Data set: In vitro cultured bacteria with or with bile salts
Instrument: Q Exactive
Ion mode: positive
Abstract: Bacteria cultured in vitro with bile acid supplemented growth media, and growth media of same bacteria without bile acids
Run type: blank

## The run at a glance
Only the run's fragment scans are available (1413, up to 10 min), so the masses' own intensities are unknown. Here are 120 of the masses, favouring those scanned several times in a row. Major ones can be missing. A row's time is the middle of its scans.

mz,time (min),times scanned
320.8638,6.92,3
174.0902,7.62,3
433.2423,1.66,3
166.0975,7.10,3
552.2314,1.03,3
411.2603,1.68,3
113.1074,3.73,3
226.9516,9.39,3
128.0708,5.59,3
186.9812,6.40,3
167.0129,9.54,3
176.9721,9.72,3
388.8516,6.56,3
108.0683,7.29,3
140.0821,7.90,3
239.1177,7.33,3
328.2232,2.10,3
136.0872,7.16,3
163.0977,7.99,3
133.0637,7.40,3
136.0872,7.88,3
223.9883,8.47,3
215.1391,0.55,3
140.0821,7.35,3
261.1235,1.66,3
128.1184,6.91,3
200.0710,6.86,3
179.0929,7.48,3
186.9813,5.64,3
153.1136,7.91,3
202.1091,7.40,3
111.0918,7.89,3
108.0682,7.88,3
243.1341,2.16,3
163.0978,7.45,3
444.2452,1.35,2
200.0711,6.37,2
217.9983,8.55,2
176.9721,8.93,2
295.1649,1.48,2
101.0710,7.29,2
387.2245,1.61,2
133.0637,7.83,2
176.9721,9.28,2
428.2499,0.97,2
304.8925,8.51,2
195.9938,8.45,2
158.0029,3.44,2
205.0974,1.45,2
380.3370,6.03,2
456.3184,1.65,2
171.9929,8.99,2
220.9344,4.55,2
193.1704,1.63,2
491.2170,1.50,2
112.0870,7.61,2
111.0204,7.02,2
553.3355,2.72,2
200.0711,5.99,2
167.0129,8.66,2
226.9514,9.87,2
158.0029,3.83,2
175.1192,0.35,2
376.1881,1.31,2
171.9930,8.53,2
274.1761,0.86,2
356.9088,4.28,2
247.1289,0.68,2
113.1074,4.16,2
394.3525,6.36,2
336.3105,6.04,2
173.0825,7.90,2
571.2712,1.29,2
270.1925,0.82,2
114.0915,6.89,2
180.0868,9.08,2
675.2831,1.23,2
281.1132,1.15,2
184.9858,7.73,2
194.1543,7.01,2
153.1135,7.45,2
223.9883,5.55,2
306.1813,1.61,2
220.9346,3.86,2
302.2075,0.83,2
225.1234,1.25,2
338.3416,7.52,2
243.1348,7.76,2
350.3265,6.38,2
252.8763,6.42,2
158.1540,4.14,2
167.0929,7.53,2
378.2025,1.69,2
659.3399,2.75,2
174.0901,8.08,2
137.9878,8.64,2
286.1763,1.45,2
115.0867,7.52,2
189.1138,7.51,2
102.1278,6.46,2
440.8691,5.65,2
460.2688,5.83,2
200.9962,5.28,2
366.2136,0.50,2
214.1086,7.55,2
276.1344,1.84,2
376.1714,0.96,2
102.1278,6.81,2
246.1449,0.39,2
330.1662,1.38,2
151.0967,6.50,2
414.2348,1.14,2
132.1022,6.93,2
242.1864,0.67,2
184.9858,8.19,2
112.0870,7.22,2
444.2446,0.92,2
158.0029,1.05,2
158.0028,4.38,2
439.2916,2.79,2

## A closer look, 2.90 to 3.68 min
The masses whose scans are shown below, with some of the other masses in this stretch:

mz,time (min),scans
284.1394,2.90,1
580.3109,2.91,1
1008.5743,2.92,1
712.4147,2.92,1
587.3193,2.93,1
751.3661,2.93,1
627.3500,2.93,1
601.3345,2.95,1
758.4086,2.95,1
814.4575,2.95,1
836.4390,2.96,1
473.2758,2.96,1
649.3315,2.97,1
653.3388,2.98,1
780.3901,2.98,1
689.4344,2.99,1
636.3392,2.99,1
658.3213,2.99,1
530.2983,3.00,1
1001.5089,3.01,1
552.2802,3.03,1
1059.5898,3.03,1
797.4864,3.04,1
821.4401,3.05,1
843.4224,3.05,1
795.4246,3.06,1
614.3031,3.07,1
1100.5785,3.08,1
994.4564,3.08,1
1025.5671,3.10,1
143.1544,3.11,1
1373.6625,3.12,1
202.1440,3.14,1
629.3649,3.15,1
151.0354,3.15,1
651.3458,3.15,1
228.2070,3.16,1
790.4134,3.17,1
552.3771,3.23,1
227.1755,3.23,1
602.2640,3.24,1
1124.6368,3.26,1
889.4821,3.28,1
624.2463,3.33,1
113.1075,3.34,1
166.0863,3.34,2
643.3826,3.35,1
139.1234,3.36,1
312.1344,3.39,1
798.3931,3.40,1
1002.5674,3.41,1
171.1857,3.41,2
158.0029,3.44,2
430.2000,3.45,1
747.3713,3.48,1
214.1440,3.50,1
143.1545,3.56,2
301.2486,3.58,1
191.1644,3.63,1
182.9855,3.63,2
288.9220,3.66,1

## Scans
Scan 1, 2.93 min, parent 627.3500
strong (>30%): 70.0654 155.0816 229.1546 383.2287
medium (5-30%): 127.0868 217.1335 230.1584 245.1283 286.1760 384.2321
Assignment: Likely Isoleucine, L-prolyl-phenylalanyl-prolylglycyl-prolyl-, CCC(C)C(NC(=O)C1CCCN1C(=O)CNC(=O)C1CCCN1C(=O)C(Cc1ccccc1)NC(=O)C1CCCN1)C(=O)O or a close isomer (C32H46N6O7, [M+H]+). Class: Polypeptides.
Peaks:
- 70.0654 C4H8N+
- 127.0868 C6H11N2O+
- 155.0816 C7H11N2O2+
- 217.1335 C13H17N2O+
- 229.1546 C11H21N2O3+
- 245.1283 C14H17N2O2+
- 286.1760 C13H24N3O4+
- 383.2287 C18H31N4O5+

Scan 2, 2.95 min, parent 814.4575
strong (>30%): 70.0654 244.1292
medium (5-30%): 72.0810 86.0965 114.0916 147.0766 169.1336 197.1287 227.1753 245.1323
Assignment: Tentative composition C37H64N7O13+.
Peaks:
- 70.0654 C4H8N+
- 72.0810 C4H10N+
- 86.0965 C5H12N+
- 114.0916 C6H12NO+
- 147.0766 C5H11N2O3+
- 169.1336 C9H17N2O+
- 197.1287 C10H17N2O2+
- 227.1753 C12H23N2O2+
- 244.1292 C10H18N3O4+

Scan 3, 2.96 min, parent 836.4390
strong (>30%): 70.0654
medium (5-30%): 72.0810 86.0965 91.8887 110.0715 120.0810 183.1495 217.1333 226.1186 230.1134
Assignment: Tentative composition C37H63N7NaO13+. Another ion of the same compound would help confirm this.
Peaks:
- 70.0654 C4H8N+
- 72.0810 C4H10N+
- 86.0965 C5H12N+
- 110.0715 C5H8N3+
- 120.0810 C8H10N+
- 183.1495 C10H19N2O+
- 217.1333 C13H17N2O+
- 226.1186 C10H16N3O3+

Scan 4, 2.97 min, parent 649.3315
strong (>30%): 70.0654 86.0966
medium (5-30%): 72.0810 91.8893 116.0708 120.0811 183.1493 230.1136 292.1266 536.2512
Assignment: Appears at about the same time as scan 1, and the two masses fit one molecule, C32H46N6O7, as [M+H]+ there and [M+Na]+ here. Tentatively Isoleucine, L-prolyl-phenylalanyl-prolylglycyl-prolyl-, CCC(C)C(NC(=O)C1CCCN1C(=O)CNC(=O)C1CCCN1C(=O)C(Cc1ccccc1)NC(=O)C1CCCN1)C(=O)O or a related isomer (C32H46N6O7, [M+Na]+). Class: Polypeptides. Another ion of the same compound would help confirm this.
Peaks:
- 70.0654 C4H8N+
- 72.0810 C4H10N+
- 86.0966 C5H12N+
- 116.0708 C5H10NO2+
- 120.0811 C8H10N+
- 183.1493 C10H19N2O+
- 230.1136 C9H16N3O4+
- 292.1266 C12H19N3NaO4+

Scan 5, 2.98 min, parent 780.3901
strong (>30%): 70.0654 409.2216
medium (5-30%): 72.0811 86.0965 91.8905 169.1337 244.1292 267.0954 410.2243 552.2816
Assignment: Ion C37H55N7NaO10+, likely [M+Na]+ of C37H55N7O10; structure open.
Peaks:
- 70.0654 C4H8N+
- 72.0811 C4H10N+
- 86.0965 C5H12N+
- 169.1337 C9H17N2O+
- 267.0954 C10H16N2NaO5+

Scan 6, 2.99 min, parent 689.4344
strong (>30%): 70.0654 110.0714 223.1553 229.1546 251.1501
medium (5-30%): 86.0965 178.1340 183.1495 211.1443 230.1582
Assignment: Tentatively CC(C)CC(NC(=O)C1CCCN1C(=O)C(CC(C)C)NC(=O)C1CCCN1C(=O)C(CC(C)C)NC(=O)C(N)Cc1cnc[nH]1)C(=O)O or a related isomer (C34H56N8O7, [M+H]+).
Ranked candidates for C34H56N8O7 [M+H]+:
- CC(C)CC(NC(=O)C1CCCN1C(=O)C(CC(C)C)NC(=O)C1CCCN1C(=O)C(CC(C)C)NC(=O)C(N)Cc1cnc[nH]1)C(=O)O (0.31)
- CC(C)CC(N)C(=O)NC(Cc1cnc[nH]1)C(=O)NC(CC(C)C)C(=O)N1CCCC1C(=O)NC(CC(C)C)C(=O)N1CCCC1C(=O)O (0.04)
- none of these (0.65)
Peaks:
- 70.0654 C4H8N+
- 86.0965 C5H12N+
- 110.0714 C5H8N3+
- 178.1340 C10H16N3+
- 183.1495 C10H19N2O+
- 211.1443 C11H19N2O2+
- 223.1553 C11H19N4O+
- 229.1546 C11H21N2O3+

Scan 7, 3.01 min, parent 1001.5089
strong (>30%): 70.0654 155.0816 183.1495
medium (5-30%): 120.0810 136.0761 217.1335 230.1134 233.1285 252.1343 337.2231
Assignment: Tentatively CCC(C)C(NC(=O)C1CCCN1C(=O)CNC(=O)C1CCCN1C(=O)C(Cc1ccccc1)NC(=O)C1CCCN1C(=O)C(N)Cc1ccc(O)cc1)C(=O)N1CCCC1C(=O)NC(CC(N)=O)C(=O)O or a related isomer (C50H68N10O12, [M+H]+).
Ranked candidates for C50H68N10O12 [M+H]+:
- CCC(C)C(NC(=O)C1CCCN1C(=O)CNC(=O)C1CCCN1C(=O)C(Cc1ccccc1)NC(=O)C1CCCN1C(=O)C(N)Cc1ccc(O)cc1)C(=O)N1CCCC1C(=O)NC(CC(N)=O)C(=O)O (0.41)
- none of these (0.59)
Peaks:
- 70.0654 C4H8N+
- 120.0810 C8H10N+
- 136.0761 C8H10NO+
- 155.0816 C7H11N2O2+
- 183.1495 C10H19N2O+
- 217.1335 C13H17N2O+
- 230.1134 C9H16N3O4+
- 233.1285 C13H17N2O2+
- 252.1343 C12H18N3O3+

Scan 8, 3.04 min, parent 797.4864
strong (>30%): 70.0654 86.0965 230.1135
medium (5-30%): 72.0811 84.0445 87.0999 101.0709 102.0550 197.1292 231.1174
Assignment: By mass alone: 102.0550 C4H8NO2+, 101.0709 C4H9N2O+, 86.0965 C5H12N+, 84.0445 C4H6NO+, 72.0811 C4H10N+, 70.0654 C4H8N+. No confident formula. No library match.

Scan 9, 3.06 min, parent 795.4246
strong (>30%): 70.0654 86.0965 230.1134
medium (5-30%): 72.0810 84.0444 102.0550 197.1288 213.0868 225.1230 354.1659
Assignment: Ion C36H59N8O12+, likely [M+H]+ of C36H58N8O12; structure open.
Peaks:
- 70.0654 C4H8N+
- 72.0810 C4H10N+
- 84.0444 C4H6NO+
- 86.0965 C5H12N+
- 102.0550 C4H8NO2+
- 197.1288 C10H17N2O2+
- 213.0868 C9H13N2O4+
- 225.1230 C11H17N2O3+
- 230.1134 C9H16N3O4+
- 354.1659 C16H24N3O6+

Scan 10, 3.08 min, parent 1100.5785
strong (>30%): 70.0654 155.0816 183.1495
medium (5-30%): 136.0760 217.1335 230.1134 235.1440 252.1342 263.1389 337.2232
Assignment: Tentatively CCC(C)C(NC(=O)C1CCCN1C(=O)CNC(=O)C1CCCN1C(=O)C(Cc1ccccc1)NC(=O)C1CCCN1C(=O)C(Cc1ccc(O)cc1)NC(=O)C(N)C(C)C)C(=O)N1CCCC1C(=O)NC(CC(N)=O)C(=O)O or a related isomer (C55H77N11O13, [M+H]+). Class: Carboxylic acids and derivatives.
Peaks:
- 70.0654 C4H8N+
- 136.0760 C8H10NO+
- 155.0816 C7H11N2O2+
- 183.1495 C10H19N2O+
- 217.1335 C13H17N2O+
- 230.1134 C9H16N3O4+
- 235.1440 C13H19N2O2+
- 252.1342 C12H18N3O3+
- 263.1389 C14H19N2O3+

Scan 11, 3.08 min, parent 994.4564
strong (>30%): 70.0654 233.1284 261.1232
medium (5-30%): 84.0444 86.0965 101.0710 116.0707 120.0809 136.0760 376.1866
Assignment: By mass alone: 136.0760 C8H10NO+, 120.0809 C8H10N+, 116.0707 C5H10NO2+, 101.0710 C4H9N2O+, 86.0965 C5H12N+, 84.0444 C4H6NO+, 70.0654 C4H8N+. No confident formula. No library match.

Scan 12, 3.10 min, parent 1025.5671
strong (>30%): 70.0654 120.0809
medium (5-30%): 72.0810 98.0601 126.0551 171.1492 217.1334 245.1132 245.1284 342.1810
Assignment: Tentative composition C50H77N10O13+.
Peaks:
- 70.0654 C4H8N+
- 72.0810 C4H10N+
- 98.0601 C5H8NO+
- 120.0809 C8H10N+
- 126.0551 C6H8NO2+
- 171.1492 C9H19N2O+
- 217.1334 C13H17N2O+
- 245.1132 C10H17N2O5+
- 245.1284 C14H17N2O2+
- 342.1810 C19H24N3O3+

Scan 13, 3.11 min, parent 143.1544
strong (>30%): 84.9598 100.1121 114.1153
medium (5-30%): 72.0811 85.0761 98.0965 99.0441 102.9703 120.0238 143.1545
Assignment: Ion C8H19N2+, likely [M+H]+ of C8H18N2; structure open.
Peaks:
- 72.0811 C4H10N+ loss of C4H9N
- 85.0761 C4H9N2+ loss of C4H10
- 98.0965 C6H12N+ loss of C2H7N
- 100.1121 C6H14N+ loss of C2H5N
- 143.1545 C8H19N2+ (precursor)

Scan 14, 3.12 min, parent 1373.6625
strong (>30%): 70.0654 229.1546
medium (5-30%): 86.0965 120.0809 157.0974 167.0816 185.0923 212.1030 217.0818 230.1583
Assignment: By mass alone: 167.0816 C8H11N2O2+, 157.0974 C7H13N2O2+, 120.0809 C8H10N+, 86.0965 C5H12N+, 70.0654 C4H8N+. No confident formula. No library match.

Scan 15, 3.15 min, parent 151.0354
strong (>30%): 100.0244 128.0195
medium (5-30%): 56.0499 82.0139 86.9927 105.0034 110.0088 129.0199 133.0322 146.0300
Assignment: Likely magnesium adduct ion: MgC5H7N2O2+.

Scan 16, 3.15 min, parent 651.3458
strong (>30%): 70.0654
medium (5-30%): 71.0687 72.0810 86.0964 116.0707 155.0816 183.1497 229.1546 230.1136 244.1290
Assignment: Tentatively CCC(C)C(NC(=O)C1CCCN1C(=O)C(Cc1ccccc1)NC(=O)C1CCCN1C(=O)CN)C(=O)NC(C(=O)O)C(C)C or a related isomer (C32H48N6O7, [M+Na]+). Class: Polypeptides. Another ion of the same compound would help confirm this.
Peaks:
- 70.0654 C4H8N+
- 72.0810 C4H10N+
- 86.0964 C5H12N+
- 116.0707 C5H10NO2+
- 155.0816 C7H11N2O2+
- 183.1497 C10H19N2O+
- 229.1546 C11H21N2O3+
- 230.1136 C9H16N3O4+
- 244.1290 C10H18N3O4+

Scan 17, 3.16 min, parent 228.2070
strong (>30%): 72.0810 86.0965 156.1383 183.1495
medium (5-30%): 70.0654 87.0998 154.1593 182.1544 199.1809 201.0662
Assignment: Ion formula C12H26N3O+; adduct and structure open. A better scan would help confirm this.
Peaks:
- 70.0654 C4H8N+ loss of C8H18N2O
- 72.0810 C4H10N+ loss of C8H16N2O
- 86.0965 C5H12N+ loss of C7H14N2O
- 154.1593 C10H20N+ loss of C2H6N2O
- 156.1383 C9H18NO+ loss of C3H8N2
- 182.1544 C11H20NO+ loss of CH6N2
- 183.1495 C10H19N2O+ loss of C2H7N
- 199.1809 C11H23N2O+ loss of CH3N

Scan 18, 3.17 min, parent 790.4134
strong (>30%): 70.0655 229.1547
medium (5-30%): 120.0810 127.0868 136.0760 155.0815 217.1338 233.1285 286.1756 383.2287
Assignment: Tentatively CCC(C)C(NC(=O)C1CCCN1C(=O)CNC(=O)C1CCCN1C(=O)C(Cc1ccccc1)NC(=O)C1CCCN1C(=O)C(N)Cc1ccc(O)cc1)C(=O)O or a related isomer (C41H55N7O9, [M+H]+).
Peaks:
- 70.0655 C4H8N+
- 120.0810 C8H10N+
- 127.0868 C6H11N2O+
- 136.0760 C8H10NO+
- 155.0815 C7H11N2O2+
- 217.1338 C13H17N2O+
- 229.1547 C11H21N2O3+
- 233.1285 C13H17N2O2+
- 286.1756 C13H24N3O4+

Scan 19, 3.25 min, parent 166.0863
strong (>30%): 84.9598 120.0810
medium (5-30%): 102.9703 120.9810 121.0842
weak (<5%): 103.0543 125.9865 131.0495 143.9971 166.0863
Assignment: [M+H]+ of C9H11NO2; best candidate, uncertain: Phenylalanine, NC(Cc1ccccc1)C(=O)O. Some main peaks are unassigned, so the spectrum may be mixed.

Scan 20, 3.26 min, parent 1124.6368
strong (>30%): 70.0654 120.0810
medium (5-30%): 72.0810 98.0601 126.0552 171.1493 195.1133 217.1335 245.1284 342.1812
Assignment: By mass alone: 171.1493 C9H19N2O+, 126.0552 C6H8NO2+, 120.0810 C8H10N+, 98.0601 C5H8NO+, 72.0810 C4H10N+, 70.0654 C4H8N+. No confident formula. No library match.

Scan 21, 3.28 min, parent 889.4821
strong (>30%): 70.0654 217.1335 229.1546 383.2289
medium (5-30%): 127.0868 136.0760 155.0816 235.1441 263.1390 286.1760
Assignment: Tentatively CCC(C)C(NC(=O)C1CCCN1C(=O)CNC(=O)C1CCCN1C(=O)C(Cc1ccccc1)NC(=O)C1CCCN1C(=O)C(Cc1ccc(O)cc1)NC(=O)C(N)C(C)C)C(=O)O or a related isomer (C46H64N8O10, [M+H]+). Class: Carboxylic acids and derivatives.
Ranked candidates for C46H64N8O10 [M+H]+:
- CCC(C)C(NC(=O)C1CCCN1C(=O)CNC(=O)C1CCCN1C(=O)C(Cc1ccccc1)NC(=O)C1CCCN1C(=O)C(Cc1ccc(O)cc1)NC(=O)C(N)C(C)C)C(=O)O (0.23)
- CCC(C)C(NC(=O)C1CCCN1C(=O)CNC(=O)C1CCCN1C(=O)C(Cc1ccccc1)NC(=O)C1CCCN1C(=O)C(NC(=O)C(N)Cc1ccc(O)cc1)C(C)C)C(=O)O (in silico) (0.03)
- none of these (0.74)
Peaks:
- 70.0654 C4H8N+
- 127.0868 C6H11N2O+
- 136.0760 C8H10NO+
- 155.0816 C7H11N2O2+
- 217.1335 C13H17N2O+
- 229.1546 C11H21N2O3+
- 235.1441 C13H19N2O2+
- 263.1390 C14H19N2O3+
- 286.1760 C13H24N3O4+

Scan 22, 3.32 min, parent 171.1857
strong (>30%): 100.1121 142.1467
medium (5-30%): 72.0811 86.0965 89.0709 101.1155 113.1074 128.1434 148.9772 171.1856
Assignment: Ion C10H23N2+, likely [M+H]+ of C10H22N2; structure open.
Ranked candidates for C10H22N2 [M+H]+:
- N,N,N',N'-tetraethylethene-1,2-diamine, CCN(C=CN(CC)CC)CC (0.17)
- none of these (0.83)
Peaks:
- 72.0811 C4H10N+ loss of C6H13N
- 86.0965 C5H12N+ loss of C5H11N
- 100.1121 C6H14N+ loss of C4H9N
- 113.1074 C6H13N2+ loss of C4H10
- 128.1434 C8H18N+ loss of C2H5N
- 171.1856 C10H23N2+ (precursor)

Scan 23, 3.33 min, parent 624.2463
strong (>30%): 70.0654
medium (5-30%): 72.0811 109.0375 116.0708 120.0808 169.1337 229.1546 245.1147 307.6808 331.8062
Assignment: Ion C29H39N5NaO7S+, likely [M+Na]+ of C29H39N5O7S; structure open. Another ion of the same compound would help confirm this.
Peaks:
- 70.0654 C4H8N+
- 72.0811 C4H10N+
- 109.0375 C3H6N2NaO+
- 116.0708 C5H10NO2+
- 120.0808 C8H10N+
- 169.1337 C9H17N2O+
- 229.1546 C11H21N2O3+
- 245.1147 C13H18NaO3+

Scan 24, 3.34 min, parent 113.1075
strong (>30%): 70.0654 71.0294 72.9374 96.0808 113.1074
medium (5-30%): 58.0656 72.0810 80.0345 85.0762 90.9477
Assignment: Ion C6H13N2+, likely [M+H]+ of C6H12N2; structure open.
Peaks:
- 58.0656 C3H8N+ loss of C3H5N
- 70.0654 C4H8N+ loss of C2H5N
- 72.0810 C4H10N+ loss of C2H3N
- 85.0762 C4H9N2+ loss of C2H4
- 96.0808 C6H10N+ loss of NH3
- 113.1074 C6H13N2+ (precursor)

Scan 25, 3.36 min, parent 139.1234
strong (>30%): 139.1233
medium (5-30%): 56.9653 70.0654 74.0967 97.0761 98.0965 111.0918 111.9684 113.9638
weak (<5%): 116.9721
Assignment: Tentative composition C8H15N2+. A better scan would help confirm this.
Peaks:
- 70.0654 C4H8N+ loss of C4H7N
- 74.0967 C4H12N+ loss of C4H3N
- 97.0761 C5H9N2+ loss of C3H6
- 98.0965 C6H12N+ loss of C2H3N
- 111.0918 C6H11N2+ loss of C2H4
- 139.1233 C8H15N2+ (precursor)

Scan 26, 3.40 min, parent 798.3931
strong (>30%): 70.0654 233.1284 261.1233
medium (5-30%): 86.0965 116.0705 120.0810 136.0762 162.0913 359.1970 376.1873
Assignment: Tentative composition C40H56N5O12+.
Peaks:
- 70.0654 C4H8N+
- 86.0965 C5H12N+
- 116.0705 C5H10NO2+
- 120.0810 C8H10N+
- 136.0762 C8H10NO+
- 162.0913 C10H12NO+
- 233.1284 C13H17N2O2+
- 261.1233 C14H17N2O3+
- 359.1970 C20H27N2O4+
- 376.1873 C19H26N3O5+

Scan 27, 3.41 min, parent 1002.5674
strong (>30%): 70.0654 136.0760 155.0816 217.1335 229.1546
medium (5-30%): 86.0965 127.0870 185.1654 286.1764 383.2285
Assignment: Ion C52H76N9O11+, likely [M+H]+ of C52H75N9O11; structure open.
Peaks:
- 70.0654 C4H8N+
- 86.0965 C5H12N+
- 127.0870 C6H11N2O+
- 136.0760 C8H10NO+
- 155.0816 C7H11N2O2+
- 185.1654 C10H21N2O+
- 217.1335 C13H17N2O+
- 229.1546 C11H21N2O3+
- 286.1764 C13H24N3O4+

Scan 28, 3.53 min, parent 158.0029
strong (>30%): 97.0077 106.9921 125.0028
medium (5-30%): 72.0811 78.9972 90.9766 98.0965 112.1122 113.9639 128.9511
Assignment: No confident formula. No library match.

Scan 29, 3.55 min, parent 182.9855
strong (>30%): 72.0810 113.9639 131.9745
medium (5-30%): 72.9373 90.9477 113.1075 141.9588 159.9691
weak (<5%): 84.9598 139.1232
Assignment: Likely iron adduct ion: FeC5H7N2O2+.

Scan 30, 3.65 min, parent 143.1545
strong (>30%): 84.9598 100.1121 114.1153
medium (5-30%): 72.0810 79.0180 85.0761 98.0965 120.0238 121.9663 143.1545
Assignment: Ion C8H19N2+, likely [M+H]+ of C8H18N2; structure open.
Peaks:
- 72.0810 C4H10N+ loss of C4H9N
- 85.0761 C4H9N2+ loss of C4H10
- 98.0965 C6H12N+ loss of C2H7N
- 100.1121 C6H14N+ loss of C2H5N
- 143.1545 C8H19N2+ (precursor)

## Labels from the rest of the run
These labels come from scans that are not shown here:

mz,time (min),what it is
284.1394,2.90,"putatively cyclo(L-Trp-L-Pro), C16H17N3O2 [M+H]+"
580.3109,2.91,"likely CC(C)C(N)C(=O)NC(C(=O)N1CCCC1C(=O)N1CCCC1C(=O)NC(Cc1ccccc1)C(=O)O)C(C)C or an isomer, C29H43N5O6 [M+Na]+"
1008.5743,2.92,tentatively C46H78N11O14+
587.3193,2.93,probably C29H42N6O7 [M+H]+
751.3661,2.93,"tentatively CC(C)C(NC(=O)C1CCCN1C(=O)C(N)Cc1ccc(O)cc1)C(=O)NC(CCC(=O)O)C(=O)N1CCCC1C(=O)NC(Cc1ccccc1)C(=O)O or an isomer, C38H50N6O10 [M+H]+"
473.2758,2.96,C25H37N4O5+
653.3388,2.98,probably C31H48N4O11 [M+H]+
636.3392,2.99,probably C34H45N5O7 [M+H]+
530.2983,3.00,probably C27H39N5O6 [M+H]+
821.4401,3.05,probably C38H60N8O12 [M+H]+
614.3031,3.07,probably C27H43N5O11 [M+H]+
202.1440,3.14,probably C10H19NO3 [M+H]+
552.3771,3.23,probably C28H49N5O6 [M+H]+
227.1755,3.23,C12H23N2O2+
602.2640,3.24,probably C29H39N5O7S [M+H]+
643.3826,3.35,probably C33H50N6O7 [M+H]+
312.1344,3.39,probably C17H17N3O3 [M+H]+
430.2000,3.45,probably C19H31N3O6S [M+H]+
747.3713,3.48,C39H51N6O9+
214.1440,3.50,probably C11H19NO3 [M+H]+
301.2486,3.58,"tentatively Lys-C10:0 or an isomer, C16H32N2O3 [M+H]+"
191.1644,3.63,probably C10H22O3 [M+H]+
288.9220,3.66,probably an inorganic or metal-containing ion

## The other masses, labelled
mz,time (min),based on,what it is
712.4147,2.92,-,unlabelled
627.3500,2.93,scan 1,"likely Isoleucine, L-prolyl-phenylalanyl-prolylglycyl-prolyl- or an isomer, C32H46N6O7 [M+H]+"
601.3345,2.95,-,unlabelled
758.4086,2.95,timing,probably [M+H]+ of the molecule that gives 780.3901 (C37H55N7O10)
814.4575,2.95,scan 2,tentatively C37H64N7O13+
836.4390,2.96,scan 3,tentatively C37H63N7NaO13+
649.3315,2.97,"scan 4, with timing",probably [M+Na]+ of the molecule that gives 627.3500 (C32H46N6O7)
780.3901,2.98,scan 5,probably C37H55N7O10 [M+Na]+
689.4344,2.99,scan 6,"tentatively CC(C)CC(NC(=O)C1CCCN1C(=O)C(CC(C)C)NC(=O)C1CCCN1C(=O)C(CC(C)C)NC(=O)C(N)Cc1cnc[nH]1)C(=O)O or an isomer, C34H56N8O7 [M+H]+"
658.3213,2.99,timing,probably [M+Na]+ of the molecule that gives 636.3392 (C34H45N5O7)
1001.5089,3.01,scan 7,"tentatively CCC(C)C(NC(=O)C1CCCN1C(=O)CNC(=O)C1CCCN1C(=O)C(Cc1ccccc1)NC(=O)C1CCCN1C(=O)C(N)Cc1ccc(O)cc1)C(=O)N1CCCC1C(=O)NC(CC(N)=O)C(=O)O or an isomer, C50H68N10O12 [M+H]+"
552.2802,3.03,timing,probably [M+Na]+ of the molecule that gives 530.2983 (C27H39N5O6)
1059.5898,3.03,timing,probably [2M+H]+ of the molecule that gives 530.2983 (C27H39N5O6)
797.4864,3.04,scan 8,unlabelled
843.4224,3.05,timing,probably [M+Na]+ of the molecule that gives 821.4401 (C38H60N8O12)
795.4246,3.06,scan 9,probably C36H58N8O12 [M+H]+
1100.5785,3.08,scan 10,"tentatively CCC(C)C(NC(=O)C1CCCN1C(=O)CNC(=O)C1CCCN1C(=O)C(Cc1ccccc1)NC(=O)C1CCCN1C(=O)C(Cc1ccc(O)cc1)NC(=O)C(N)C(C)C)C(=O)N1CCCC1C(=O)NC(CC(N)=O)C(=O)O or an isomer, C55H77N11O13 [M+H]+"
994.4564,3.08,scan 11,unlabelled
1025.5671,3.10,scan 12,tentatively C50H77N10O13+
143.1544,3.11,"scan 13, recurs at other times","probably C8H18N2 [M+H]+ (perhaps background, or a peak's tail)"
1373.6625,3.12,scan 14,unlabelled
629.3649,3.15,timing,probably [M+H]+ of the molecule that gives 651.3458 (C32H48N6O7)
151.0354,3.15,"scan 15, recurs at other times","probably a magnesium adduct ion (perhaps background, or a peak's tail)"
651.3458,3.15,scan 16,"tentatively CCC(C)C(NC(=O)C1CCCN1C(=O)C(Cc1ccccc1)NC(=O)C1CCCN1C(=O)CN)C(=O)NC(C(=O)O)C(C)C or an isomer, C32H48N6O7 [M+Na]+"
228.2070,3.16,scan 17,probably C12H26N3O+
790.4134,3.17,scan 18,"tentatively CCC(C)C(NC(=O)C1CCCN1C(=O)CNC(=O)C1CCCN1C(=O)C(Cc1ccccc1)NC(=O)C1CCCN1C(=O)C(N)Cc1ccc(O)cc1)C(=O)O or an isomer, C41H55N7O9 [M+H]+"
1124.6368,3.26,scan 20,unlabelled
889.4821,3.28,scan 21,"tentatively CCC(C)C(NC(=O)C1CCCN1C(=O)CNC(=O)C1CCCN1C(=O)C(Cc1ccccc1)NC(=O)C1CCCN1C(=O)C(Cc1ccc(O)cc1)NC(=O)C(N)C(C)C)C(=O)O or an isomer, C46H64N8O10 [M+H]+"
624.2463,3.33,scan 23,probably C29H39N5O7S [M+Na]+
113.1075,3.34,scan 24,probably C6H12N2 [M+H]+
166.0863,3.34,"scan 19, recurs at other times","tentatively Phenylalanine, C9H11NO2 [M+H]+ (the spectrum may be mixed) (perhaps background, or a peak's tail)"
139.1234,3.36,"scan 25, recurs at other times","tentatively C8H15N2+ (perhaps background, or a peak's tail)"
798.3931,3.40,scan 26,tentatively C40H56N5O12+
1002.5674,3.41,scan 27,probably C52H75N9O11 [M+H]+
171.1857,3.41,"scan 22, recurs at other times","probably C10H22N2 [M+H]+ (perhaps background, or a peak's tail)"
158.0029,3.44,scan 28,unlabelled
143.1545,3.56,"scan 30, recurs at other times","probably C8H18N2 [M+H]+ (perhaps background, or a peak's tail)"
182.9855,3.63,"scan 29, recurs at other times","probably an iron adduct ion (perhaps background, or a peak's tail)"

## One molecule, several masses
- At 2.93 min, 2 masses probably come from one molecule, likely Isoleucine, L-prolyl-phenylalanyl-prolylglycyl-prolyl- or an isomer (C32H46N6O7): 627.3500 [M+H]+ and 649.3315 [M+Na]+.
- At 2.98 min, 2 masses probably come from one molecule, C37H55N7O10: 780.3901 [M+Na]+ and 758.4086 [M+H]+.
- At 2.99 min, 2 masses probably come from one molecule, C34H45N5O7: 636.3392 [M+H]+ and 658.3213 [M+Na]+.
- At 3.00 min, 3 masses probably come from one molecule, C27H39N5O6: 530.2983 [M+H]+, 552.2802 [M+Na]+ and 1059.5898 [2M+H]+.
- At 3.05 min, 2 masses probably come from one molecule, C38H60N8O12: 821.4401 [M+H]+ and 843.4224 [M+Na]+.
- At 3.15 min, 2 masses probably come from one molecule, tentatively CCC(C)C(NC(=O)C1CCCN1C(=O)C(Cc1ccccc1)NC(=O)C1CCCN1C(=O)CN)C(=O)NC(C(=O)O)C(C)C or an isomer (C32H48N6O7): 651.3458 [M+Na]+ and 629.3649 [M+H]+.